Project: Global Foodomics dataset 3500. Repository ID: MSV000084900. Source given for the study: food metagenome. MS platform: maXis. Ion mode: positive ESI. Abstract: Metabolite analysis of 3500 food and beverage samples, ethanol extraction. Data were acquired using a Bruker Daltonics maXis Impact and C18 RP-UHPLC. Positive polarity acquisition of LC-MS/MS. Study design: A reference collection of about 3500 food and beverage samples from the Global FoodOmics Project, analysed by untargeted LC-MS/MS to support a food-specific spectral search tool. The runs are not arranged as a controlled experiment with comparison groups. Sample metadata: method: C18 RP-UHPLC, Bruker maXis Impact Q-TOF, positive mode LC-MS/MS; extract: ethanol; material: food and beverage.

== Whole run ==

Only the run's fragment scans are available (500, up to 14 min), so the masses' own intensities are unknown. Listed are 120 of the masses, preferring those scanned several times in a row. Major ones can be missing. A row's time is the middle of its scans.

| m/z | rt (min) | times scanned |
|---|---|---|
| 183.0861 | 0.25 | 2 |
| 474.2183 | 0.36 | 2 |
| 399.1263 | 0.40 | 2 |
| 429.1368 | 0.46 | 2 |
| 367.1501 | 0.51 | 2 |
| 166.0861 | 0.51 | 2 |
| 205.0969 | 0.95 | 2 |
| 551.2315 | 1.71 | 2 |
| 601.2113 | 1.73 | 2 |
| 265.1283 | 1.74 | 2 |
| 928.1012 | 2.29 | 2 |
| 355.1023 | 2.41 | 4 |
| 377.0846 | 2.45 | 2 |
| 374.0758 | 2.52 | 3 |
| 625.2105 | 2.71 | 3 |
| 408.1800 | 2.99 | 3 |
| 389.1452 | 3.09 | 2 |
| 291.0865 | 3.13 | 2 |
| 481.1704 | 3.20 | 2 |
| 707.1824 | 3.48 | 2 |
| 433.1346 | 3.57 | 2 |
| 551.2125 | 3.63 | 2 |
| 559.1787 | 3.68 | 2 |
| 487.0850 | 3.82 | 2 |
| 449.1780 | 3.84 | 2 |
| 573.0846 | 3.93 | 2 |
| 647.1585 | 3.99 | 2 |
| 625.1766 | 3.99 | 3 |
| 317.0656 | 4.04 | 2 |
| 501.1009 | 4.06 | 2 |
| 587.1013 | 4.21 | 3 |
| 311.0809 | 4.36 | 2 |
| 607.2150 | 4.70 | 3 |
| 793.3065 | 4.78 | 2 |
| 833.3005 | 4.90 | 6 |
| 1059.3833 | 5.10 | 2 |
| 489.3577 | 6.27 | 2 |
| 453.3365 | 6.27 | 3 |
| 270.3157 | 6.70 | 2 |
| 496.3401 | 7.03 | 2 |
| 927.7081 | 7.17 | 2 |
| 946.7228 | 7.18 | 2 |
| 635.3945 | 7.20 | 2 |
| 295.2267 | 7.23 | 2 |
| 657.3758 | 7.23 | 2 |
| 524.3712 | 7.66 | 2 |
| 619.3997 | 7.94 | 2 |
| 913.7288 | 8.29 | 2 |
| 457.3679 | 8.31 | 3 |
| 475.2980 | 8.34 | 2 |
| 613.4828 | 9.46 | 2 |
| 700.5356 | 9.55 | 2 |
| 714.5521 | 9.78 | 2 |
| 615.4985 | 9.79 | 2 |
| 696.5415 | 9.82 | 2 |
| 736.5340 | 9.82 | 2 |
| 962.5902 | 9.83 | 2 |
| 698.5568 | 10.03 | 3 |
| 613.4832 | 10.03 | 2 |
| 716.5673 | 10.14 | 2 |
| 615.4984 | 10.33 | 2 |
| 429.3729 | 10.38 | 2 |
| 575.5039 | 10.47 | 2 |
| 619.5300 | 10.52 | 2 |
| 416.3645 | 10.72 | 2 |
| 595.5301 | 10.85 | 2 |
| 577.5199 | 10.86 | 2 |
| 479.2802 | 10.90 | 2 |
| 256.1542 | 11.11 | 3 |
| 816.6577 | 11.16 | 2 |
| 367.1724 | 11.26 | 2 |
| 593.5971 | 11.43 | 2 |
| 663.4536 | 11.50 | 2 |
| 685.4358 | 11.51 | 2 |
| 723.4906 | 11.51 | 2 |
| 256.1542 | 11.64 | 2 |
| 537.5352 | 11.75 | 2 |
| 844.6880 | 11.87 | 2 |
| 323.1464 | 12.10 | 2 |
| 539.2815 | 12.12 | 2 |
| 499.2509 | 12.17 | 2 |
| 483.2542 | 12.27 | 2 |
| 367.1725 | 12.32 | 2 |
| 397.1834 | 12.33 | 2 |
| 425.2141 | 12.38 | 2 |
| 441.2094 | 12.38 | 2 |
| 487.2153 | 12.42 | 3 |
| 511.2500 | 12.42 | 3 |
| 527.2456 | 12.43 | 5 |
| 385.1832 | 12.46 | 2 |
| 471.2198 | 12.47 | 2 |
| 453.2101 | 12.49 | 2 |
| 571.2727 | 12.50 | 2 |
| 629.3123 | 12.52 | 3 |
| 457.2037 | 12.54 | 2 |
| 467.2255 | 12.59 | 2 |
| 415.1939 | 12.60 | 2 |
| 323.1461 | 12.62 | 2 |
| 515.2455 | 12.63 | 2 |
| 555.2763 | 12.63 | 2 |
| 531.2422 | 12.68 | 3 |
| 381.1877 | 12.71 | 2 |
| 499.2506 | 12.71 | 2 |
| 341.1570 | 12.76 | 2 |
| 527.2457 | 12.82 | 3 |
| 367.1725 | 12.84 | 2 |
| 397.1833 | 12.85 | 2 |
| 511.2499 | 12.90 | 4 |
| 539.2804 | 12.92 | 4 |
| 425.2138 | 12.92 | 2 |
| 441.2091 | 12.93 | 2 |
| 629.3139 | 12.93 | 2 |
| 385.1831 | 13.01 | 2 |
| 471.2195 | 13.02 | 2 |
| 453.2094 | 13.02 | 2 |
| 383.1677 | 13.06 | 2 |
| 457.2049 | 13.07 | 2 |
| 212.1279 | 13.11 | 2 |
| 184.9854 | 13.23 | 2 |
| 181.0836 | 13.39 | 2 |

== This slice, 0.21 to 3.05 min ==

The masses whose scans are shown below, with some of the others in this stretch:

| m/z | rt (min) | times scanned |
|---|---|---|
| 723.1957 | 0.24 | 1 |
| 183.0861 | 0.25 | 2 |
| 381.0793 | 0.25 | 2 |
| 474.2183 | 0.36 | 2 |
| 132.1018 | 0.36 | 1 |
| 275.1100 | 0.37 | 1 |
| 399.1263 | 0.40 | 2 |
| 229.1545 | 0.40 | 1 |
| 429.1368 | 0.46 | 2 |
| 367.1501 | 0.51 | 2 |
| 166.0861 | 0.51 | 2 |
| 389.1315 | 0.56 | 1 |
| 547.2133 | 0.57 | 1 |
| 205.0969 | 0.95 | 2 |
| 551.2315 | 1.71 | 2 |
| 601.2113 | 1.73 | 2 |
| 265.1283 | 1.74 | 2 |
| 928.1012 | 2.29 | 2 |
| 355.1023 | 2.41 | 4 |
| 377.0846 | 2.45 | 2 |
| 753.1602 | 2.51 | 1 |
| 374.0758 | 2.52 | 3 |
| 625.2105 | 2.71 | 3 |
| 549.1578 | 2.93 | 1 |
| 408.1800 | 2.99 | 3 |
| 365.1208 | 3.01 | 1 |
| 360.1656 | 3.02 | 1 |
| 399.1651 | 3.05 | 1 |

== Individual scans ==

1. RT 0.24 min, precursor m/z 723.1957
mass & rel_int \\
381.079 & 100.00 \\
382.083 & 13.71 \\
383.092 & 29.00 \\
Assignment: Best ion formula, uncertain: C27H40NaO21+. This ion alone may not settle the call. Confidence 0.74.
Fragment ions: m/z 383.092 C24H15O5+; m/z 381.079 C15H18NaO10+

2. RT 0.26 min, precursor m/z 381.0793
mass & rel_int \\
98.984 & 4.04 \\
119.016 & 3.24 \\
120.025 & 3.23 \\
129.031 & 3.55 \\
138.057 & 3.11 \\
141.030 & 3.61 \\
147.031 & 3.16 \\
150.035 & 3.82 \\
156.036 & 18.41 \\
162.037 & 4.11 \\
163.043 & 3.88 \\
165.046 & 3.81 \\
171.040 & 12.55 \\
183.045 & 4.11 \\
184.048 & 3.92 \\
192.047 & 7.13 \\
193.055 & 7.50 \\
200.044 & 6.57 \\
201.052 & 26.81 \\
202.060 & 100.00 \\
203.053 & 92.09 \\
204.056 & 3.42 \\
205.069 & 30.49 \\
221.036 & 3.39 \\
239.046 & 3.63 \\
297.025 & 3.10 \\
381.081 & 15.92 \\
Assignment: Likely formula C15H18O10 ([M+Na]+, ion C15H18NaO10+). A better scan would help confirm this. Confidence 0.72.
Fragment ions: m/z 381.081 precursor; m/z 203.053 C6H12NaO6+; m/z 202.060 C10H11NaO3+•; m/z 201.052 C10H10NaO3+

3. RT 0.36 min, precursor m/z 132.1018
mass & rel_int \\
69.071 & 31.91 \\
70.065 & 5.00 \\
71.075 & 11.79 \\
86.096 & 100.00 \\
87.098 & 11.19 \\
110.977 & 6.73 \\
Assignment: Tentatively Isoleucine, CCC(C)C(N)C(=O)O or a related isomer (C6H13NO2, [M+H]+). Confidence 0.57. Likely class: Carboxylic acids and derivatives.
Fragment ions: m/z 86.096 C5H12N+; m/z 70.065 C4H8N+; m/z 69.071 C5H9+

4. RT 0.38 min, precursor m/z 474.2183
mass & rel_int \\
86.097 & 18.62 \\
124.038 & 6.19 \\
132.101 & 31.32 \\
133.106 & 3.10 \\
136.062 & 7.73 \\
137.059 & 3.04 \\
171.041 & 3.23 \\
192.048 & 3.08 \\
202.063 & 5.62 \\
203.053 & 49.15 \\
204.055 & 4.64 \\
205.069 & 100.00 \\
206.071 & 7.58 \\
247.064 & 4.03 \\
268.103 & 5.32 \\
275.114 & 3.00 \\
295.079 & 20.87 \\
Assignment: By mass alone: 132.101 C6H14NO2+, 86.097 C5H12N+. Often a marker: 86.097 (leucine or isoleucine immonium); isomers are possible. Formula: undetermined. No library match.

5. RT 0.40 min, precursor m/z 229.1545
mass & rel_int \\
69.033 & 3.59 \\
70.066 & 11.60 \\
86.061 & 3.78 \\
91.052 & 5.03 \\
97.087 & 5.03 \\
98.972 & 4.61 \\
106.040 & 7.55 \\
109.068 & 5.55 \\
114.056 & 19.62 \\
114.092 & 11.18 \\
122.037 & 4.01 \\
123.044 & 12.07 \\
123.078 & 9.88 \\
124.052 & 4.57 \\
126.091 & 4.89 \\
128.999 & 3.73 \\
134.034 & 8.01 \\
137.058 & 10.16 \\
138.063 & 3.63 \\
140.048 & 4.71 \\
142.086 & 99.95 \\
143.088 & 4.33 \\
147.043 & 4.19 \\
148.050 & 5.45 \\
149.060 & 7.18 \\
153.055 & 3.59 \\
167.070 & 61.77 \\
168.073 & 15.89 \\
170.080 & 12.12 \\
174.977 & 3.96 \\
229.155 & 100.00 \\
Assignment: Tentatively Tmap, CC(C(=O)N1CCCC1C(=O)[O-])[N+](C)(C)C (C11H21N2O3, [M]+). A better scan would help confirm this. Confidence 0.63.
Fragment ions: m/z 229.155 precursor; m/z 142.086 C7H12NO2+; m/z 126.091 C7H12NO+; m/z 114.092 C6H12NO+; m/z 70.066 C4H8N+
Structure candidates for C11H20N2O3 [M]+, most likely first: Tmap, CC(C(=O)N1CCCC1C(=O)[O-])[N+](C)(C)C, p=63%; other, p=37%

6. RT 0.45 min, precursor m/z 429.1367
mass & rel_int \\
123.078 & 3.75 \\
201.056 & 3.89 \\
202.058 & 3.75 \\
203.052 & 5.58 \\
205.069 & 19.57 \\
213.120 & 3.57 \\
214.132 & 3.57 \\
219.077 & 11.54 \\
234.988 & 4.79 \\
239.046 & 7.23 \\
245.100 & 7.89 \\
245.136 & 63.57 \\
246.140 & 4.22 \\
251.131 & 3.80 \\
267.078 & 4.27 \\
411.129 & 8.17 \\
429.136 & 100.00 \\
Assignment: Best ion formula, uncertain: C17H26NaO11+. Confidence 0.67.
Fragment ions: m/z 429.136 precursor; m/z 245.136 C10H22NaO5+; m/z 245.100 C9H18NaO6+; m/z 205.069 C6H14NaO6+; m/z 203.052 C6H12NaO6+; m/z 123.078 C6H12NaO+

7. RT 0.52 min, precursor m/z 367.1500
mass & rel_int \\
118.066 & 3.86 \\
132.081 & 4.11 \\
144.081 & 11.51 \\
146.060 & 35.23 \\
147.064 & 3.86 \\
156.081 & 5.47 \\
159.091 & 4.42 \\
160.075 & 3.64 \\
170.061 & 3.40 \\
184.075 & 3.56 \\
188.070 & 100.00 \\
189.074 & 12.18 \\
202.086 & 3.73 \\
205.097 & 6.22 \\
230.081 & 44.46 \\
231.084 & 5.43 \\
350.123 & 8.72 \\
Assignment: Likely formula C17H22N2O7 ([M+H]+, ion C17H23N2O7+). Confidence 0.99.
Fragment ions: m/z 350.123 C17H20NO7+; m/z 230.081 C13H12NO3+; m/z 205.097 C11H13N2O2+; m/z 188.070 C11H10NO2+; m/z 159.091 C10H11N2+; m/z 156.081 C11H10N+; m/z 146.060 C9H8NO+; m/z 144.081 C10H10N+; m/z 132.081 C9H10N+
Structure candidates for C17H22N2O7 [M+H]+, most likely first: Tryptophan 2-C-mannoside, NC(Cc1c(C2OC(CO)C(O)C(O)C2O)[nH]c2ccccc12)C(=O)O, p=29%; 1-beta-D-Glucopyranosyl-L-tryptophan, NC(Cc1cn(C2OC(CO)C(O)C(O)C2O)c2ccccc12)C(=O)O, p=9%; NC(Cc1c[nH]c2ccccc12)C(=O)OC1C(O)OC(CO)C(O)C1O, p=4%; other, p=58%

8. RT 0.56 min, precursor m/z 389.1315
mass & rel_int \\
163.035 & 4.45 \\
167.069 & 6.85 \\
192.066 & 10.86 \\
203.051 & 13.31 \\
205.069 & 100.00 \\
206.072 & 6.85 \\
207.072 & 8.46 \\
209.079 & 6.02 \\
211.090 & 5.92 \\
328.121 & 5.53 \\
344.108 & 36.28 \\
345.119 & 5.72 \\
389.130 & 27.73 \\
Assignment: Elutes with scan 7, and together they fit one molecule, C17H22N2O7, as [M+H]+ there and [M+Na]+ here. Tentatively 1-beta-D-Glucopyranosyl-L-tryptophan, NC(Cc1cn(C2OC(CO)C(O)C(O)C2O)c2ccccc12)C(=O)O or a related isomer (C17H22N2O7, [M+Na]+). This ion alone may not settle the call. Confidence 0.58.
Fragment ions: m/z 389.130 precursor; m/z 205.069 C6H14NaO6+; m/z 192.066 C10H10NO3+; m/z 167.069 C7H12NaO3+; m/z 163.035 C4H7N2O5+

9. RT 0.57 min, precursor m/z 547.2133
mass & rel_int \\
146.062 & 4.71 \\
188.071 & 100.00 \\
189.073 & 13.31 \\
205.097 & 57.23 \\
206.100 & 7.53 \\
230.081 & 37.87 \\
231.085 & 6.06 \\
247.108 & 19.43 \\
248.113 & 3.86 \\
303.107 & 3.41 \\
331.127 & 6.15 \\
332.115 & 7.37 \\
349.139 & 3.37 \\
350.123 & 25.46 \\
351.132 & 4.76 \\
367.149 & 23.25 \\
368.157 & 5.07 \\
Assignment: Composition C23H35N2O13+; not identified further. This ion alone may not settle the call. Confidence 0.92.
Fragment ions: m/z 367.149 C17H23N2O7+; m/z 350.123 C17H20NO7+; m/z 247.108 C13H15N2O3+; m/z 230.081 C13H12NO3+; m/z 205.097 C11H13N2O2+; m/z 188.071 C11H10NO2+

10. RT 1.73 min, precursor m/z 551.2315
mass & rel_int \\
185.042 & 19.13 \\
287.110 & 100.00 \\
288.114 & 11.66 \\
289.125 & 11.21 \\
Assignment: Best ion formula, uncertain: C22H40NaO14+. Confidence 0.70.
Fragment ions: m/z 287.110 C11H20NaO7+; m/z 185.042 C6H10NaO5+

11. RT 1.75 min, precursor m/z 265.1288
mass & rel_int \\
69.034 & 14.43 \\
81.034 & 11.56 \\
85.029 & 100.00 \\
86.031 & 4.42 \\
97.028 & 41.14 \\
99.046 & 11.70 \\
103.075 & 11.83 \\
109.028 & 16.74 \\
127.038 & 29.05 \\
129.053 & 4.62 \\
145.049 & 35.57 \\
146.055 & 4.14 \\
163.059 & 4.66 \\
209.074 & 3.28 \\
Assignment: Likely formula C11H20O7 ([M+H]+, ion C11H21O7+). Confidence 0.92.
Fragment ions: m/z 145.049 C6H9O4+; m/z 127.038 C6H7O3+; m/z 109.028 C6H5O2+; m/z 103.075 C5H11O2+; m/z 97.028 C5H5O2+; m/z 85.029 C4H5O2+; m/z 81.034 C5H5O+; m/z 69.034 C4H5O+

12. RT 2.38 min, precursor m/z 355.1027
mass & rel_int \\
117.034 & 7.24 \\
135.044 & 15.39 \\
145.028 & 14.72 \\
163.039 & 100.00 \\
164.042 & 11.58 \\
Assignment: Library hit: Chlorogenic Acid; C16H18O9; [M+H]+; O=C(C=Cc1ccc(O)c(O)c1)OC1CC(O)(C(=O)O)CC(O)C1O. Could also be Cryptochlorogenic acid (O=C(C=Cc1ccc(O)c(O)c1)OC1C(O)CC(O)(C(=O)O)CC1O). (Organooxygen compounds).
Fragment ions: m/z 163.039 C9H7O3+; m/z 145.028 C9H5O2+; m/z 135.044 C8H7O2+; m/z 117.034 C8H5O+

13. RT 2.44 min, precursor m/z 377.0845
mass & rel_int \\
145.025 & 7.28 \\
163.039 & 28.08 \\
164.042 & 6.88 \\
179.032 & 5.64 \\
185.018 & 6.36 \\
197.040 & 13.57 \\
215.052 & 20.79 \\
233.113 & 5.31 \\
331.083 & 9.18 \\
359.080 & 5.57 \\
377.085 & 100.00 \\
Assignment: Elutes with scan 12, and together they fit one molecule, C16H18O9, as [M+H]+ there and [M+Na]+ here. That would make the ion C16H18NaO9+.
Fragment ions: m/z 377.085 precursor; m/z 215.052 C7H12NaO6+; m/z 179.032 C7H8NaO4+; m/z 163.039 C9H7O3+; m/z 145.025 C7H6NaO2+
Structure candidates for C16H18O9 [M+Na]+, most likely first: Biflorin, Cc1cc(=O)c2c(O)c(C3OC(CO)C(O)C(O)C3O)c(O)cc2o1, p=19%; Chrysolandol, COc1cc(O)cc2c1C(=O)C1(O)C(O)C(O)C(C)(O)CC1(O)C2=O, p=8%; Auxarthrol B, COc1cc(O)c2c(c1)C(=O)C1(O)CC(C)(O)C(O)C(O)C1(O)C2=O, p=3%; other, p=70%

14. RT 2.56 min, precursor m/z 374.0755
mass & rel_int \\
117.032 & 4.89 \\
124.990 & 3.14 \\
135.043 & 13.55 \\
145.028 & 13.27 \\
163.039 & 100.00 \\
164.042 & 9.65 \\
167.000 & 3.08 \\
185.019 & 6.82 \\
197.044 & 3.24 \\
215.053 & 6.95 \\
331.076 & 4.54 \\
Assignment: Formula: undetermined. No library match.

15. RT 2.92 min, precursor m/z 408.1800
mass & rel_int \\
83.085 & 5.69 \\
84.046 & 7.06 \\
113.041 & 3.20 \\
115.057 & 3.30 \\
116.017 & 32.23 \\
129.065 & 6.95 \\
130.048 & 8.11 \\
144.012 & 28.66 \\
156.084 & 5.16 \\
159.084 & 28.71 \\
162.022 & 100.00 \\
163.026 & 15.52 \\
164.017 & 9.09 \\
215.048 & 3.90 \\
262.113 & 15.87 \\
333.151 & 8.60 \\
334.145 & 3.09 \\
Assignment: Likely formula C16H29N3O7S ([M+H]+, ion C16H30N3O7S+). Confidence 0.97. Likely class: Carboxylic acids and derivatives.
Fragment ions: m/z 262.113 C14H18N2OS+•; m/z 164.017 C8H6NOS+; m/z 162.022 C5H8NO3S+; m/z 159.084 C8H15OS+; m/z 156.084 C8H14NS+; m/z 144.012 C5H6NO2S+; m/z 129.065 C5H9N2O2+; m/z 116.017 C4H6NOS+; m/z 83.085 C6H11+

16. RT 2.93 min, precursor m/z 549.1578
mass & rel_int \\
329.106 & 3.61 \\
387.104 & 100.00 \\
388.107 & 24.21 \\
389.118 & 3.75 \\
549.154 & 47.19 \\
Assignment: Best ion formula, uncertain: C24H30NaO13+. A better scan would help confirm this. Confidence 0.71.
Fragment ions: m/z 549.154 precursor; m/z 387.104 C18H20NaO8+

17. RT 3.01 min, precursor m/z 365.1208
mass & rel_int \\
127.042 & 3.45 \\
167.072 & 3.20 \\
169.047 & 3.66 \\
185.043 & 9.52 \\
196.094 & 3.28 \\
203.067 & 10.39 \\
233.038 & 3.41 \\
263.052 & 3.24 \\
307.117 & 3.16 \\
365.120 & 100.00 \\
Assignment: Likely formula C16H22O8 ([M+Na]+, ion C16H22NaO8+). Confidence 1.00.
Fragment ions: m/z 365.120 precursor; m/z 307.117 C16H19O6+; m/z 263.052 C11H12NaO6+; m/z 203.067 C10H12NaO3+; m/z 185.043 C8H9O5+; m/z 169.047 C6H10NaO4+
Structure candidates for C16H22O8 [M+Na]+, most likely first: COC(=O)CCc1ccc(OC2OC(CO)C(O)C(O)C2O)cc1, p=5%; Praeroside, CCC(=O)c1ccc(OC2OC(CO)C(O)C(O)C2O)c(OC)c1, p=4%; Myzodendrone, CC(=O)CCc1ccc(O)c(OC2OC(CO)C(O)C(O)C2O)c1, p=3%; other, p=88%

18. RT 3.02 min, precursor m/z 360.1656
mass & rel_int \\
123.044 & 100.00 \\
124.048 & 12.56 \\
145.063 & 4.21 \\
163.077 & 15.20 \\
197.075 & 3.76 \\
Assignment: Elutes with scan 17, and together they fit one molecule, C16H22O8, as [M+Na]+ there and [M+NH4]+ here. That would make the ion C16H26NO8+.

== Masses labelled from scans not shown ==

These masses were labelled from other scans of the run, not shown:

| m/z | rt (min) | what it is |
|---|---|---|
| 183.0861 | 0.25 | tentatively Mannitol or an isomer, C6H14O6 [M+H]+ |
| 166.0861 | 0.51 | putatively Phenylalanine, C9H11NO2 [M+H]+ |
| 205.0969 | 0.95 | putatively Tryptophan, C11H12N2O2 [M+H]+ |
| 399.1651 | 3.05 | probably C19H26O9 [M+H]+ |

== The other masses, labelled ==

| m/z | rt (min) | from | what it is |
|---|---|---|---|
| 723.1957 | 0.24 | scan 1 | tentatively C27H40NaO21+ |
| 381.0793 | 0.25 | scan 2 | probably C15H18O10 [M+Na]+ |
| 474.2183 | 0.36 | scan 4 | no label |
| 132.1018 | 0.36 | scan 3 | tentatively Isoleucine or an isomer, C6H13NO2 [M+H]+ |
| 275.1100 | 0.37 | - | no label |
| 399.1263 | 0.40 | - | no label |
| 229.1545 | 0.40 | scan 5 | tentatively Tmap, C11H21N2O3 [M]+ |
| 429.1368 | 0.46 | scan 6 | tentatively C17H26NaO11+ |
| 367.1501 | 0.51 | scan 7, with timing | probably [M+H]+ of the molecule that gives 389.1315 (tentatively 1-beta-D-Glucopyranosyl-L-tryptophan or an isomer) |
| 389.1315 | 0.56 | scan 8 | tentatively 1-beta-D-Glucopyranosyl-L-tryptophan or an isomer, C17H22N2O7 [M+Na]+ |
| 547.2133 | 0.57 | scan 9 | probably C23H35N2O13+ |
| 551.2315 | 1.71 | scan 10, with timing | probably [2M+Na]+ of the molecule that gives 265.1283 (C11H20O7) |
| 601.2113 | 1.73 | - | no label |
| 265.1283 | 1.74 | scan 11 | probably C11H20O7 [M+H]+ |
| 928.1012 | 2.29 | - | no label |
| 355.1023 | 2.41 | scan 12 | putatively Chlorogenic Acid or an isomer, C16H18O9 [M+H]+ |
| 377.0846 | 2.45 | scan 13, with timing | probably [M+Na]+ of the molecule that gives 355.1023 (putatively Chlorogenic Acid or an isomer) |
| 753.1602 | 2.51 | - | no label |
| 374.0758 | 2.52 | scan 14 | no label |
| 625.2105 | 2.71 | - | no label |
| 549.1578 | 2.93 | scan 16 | tentatively C24H30NaO13+ |
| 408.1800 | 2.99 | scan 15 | probably C16H29N3O7S [M+H]+ |
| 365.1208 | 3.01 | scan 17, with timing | probably [M+Na]+ of the molecule that gives 360.1656 (C16H22O8) |
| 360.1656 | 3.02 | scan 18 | probably C16H22O8 [M+NH4]+ |

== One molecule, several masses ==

- At 0.56 min, 2 masses probably come from one molecule, tentatively 1-beta-D-Glucopyranosyl-L-tryptophan or an isomer (C17H22N2O7): 389.1315 [M+Na]+ and 367.1501 [M+H]+.
- At 1.74 min, 2 masses probably come from one molecule, C11H20O7: 265.1283 [M+H]+ and 551.2315 [2M+Na]+.
- At 2.41 min, 2 masses probably come from one molecule, putatively Chlorogenic Acid or an isomer (C16H18O9): 355.1023 [M+H]+ and 377.0846 [M+Na]+.
- At 3.02 min, 2 masses probably come from one molecule, C16H22O8: 360.1656 [M+NH4]+ and 365.1208 [M+Na]+.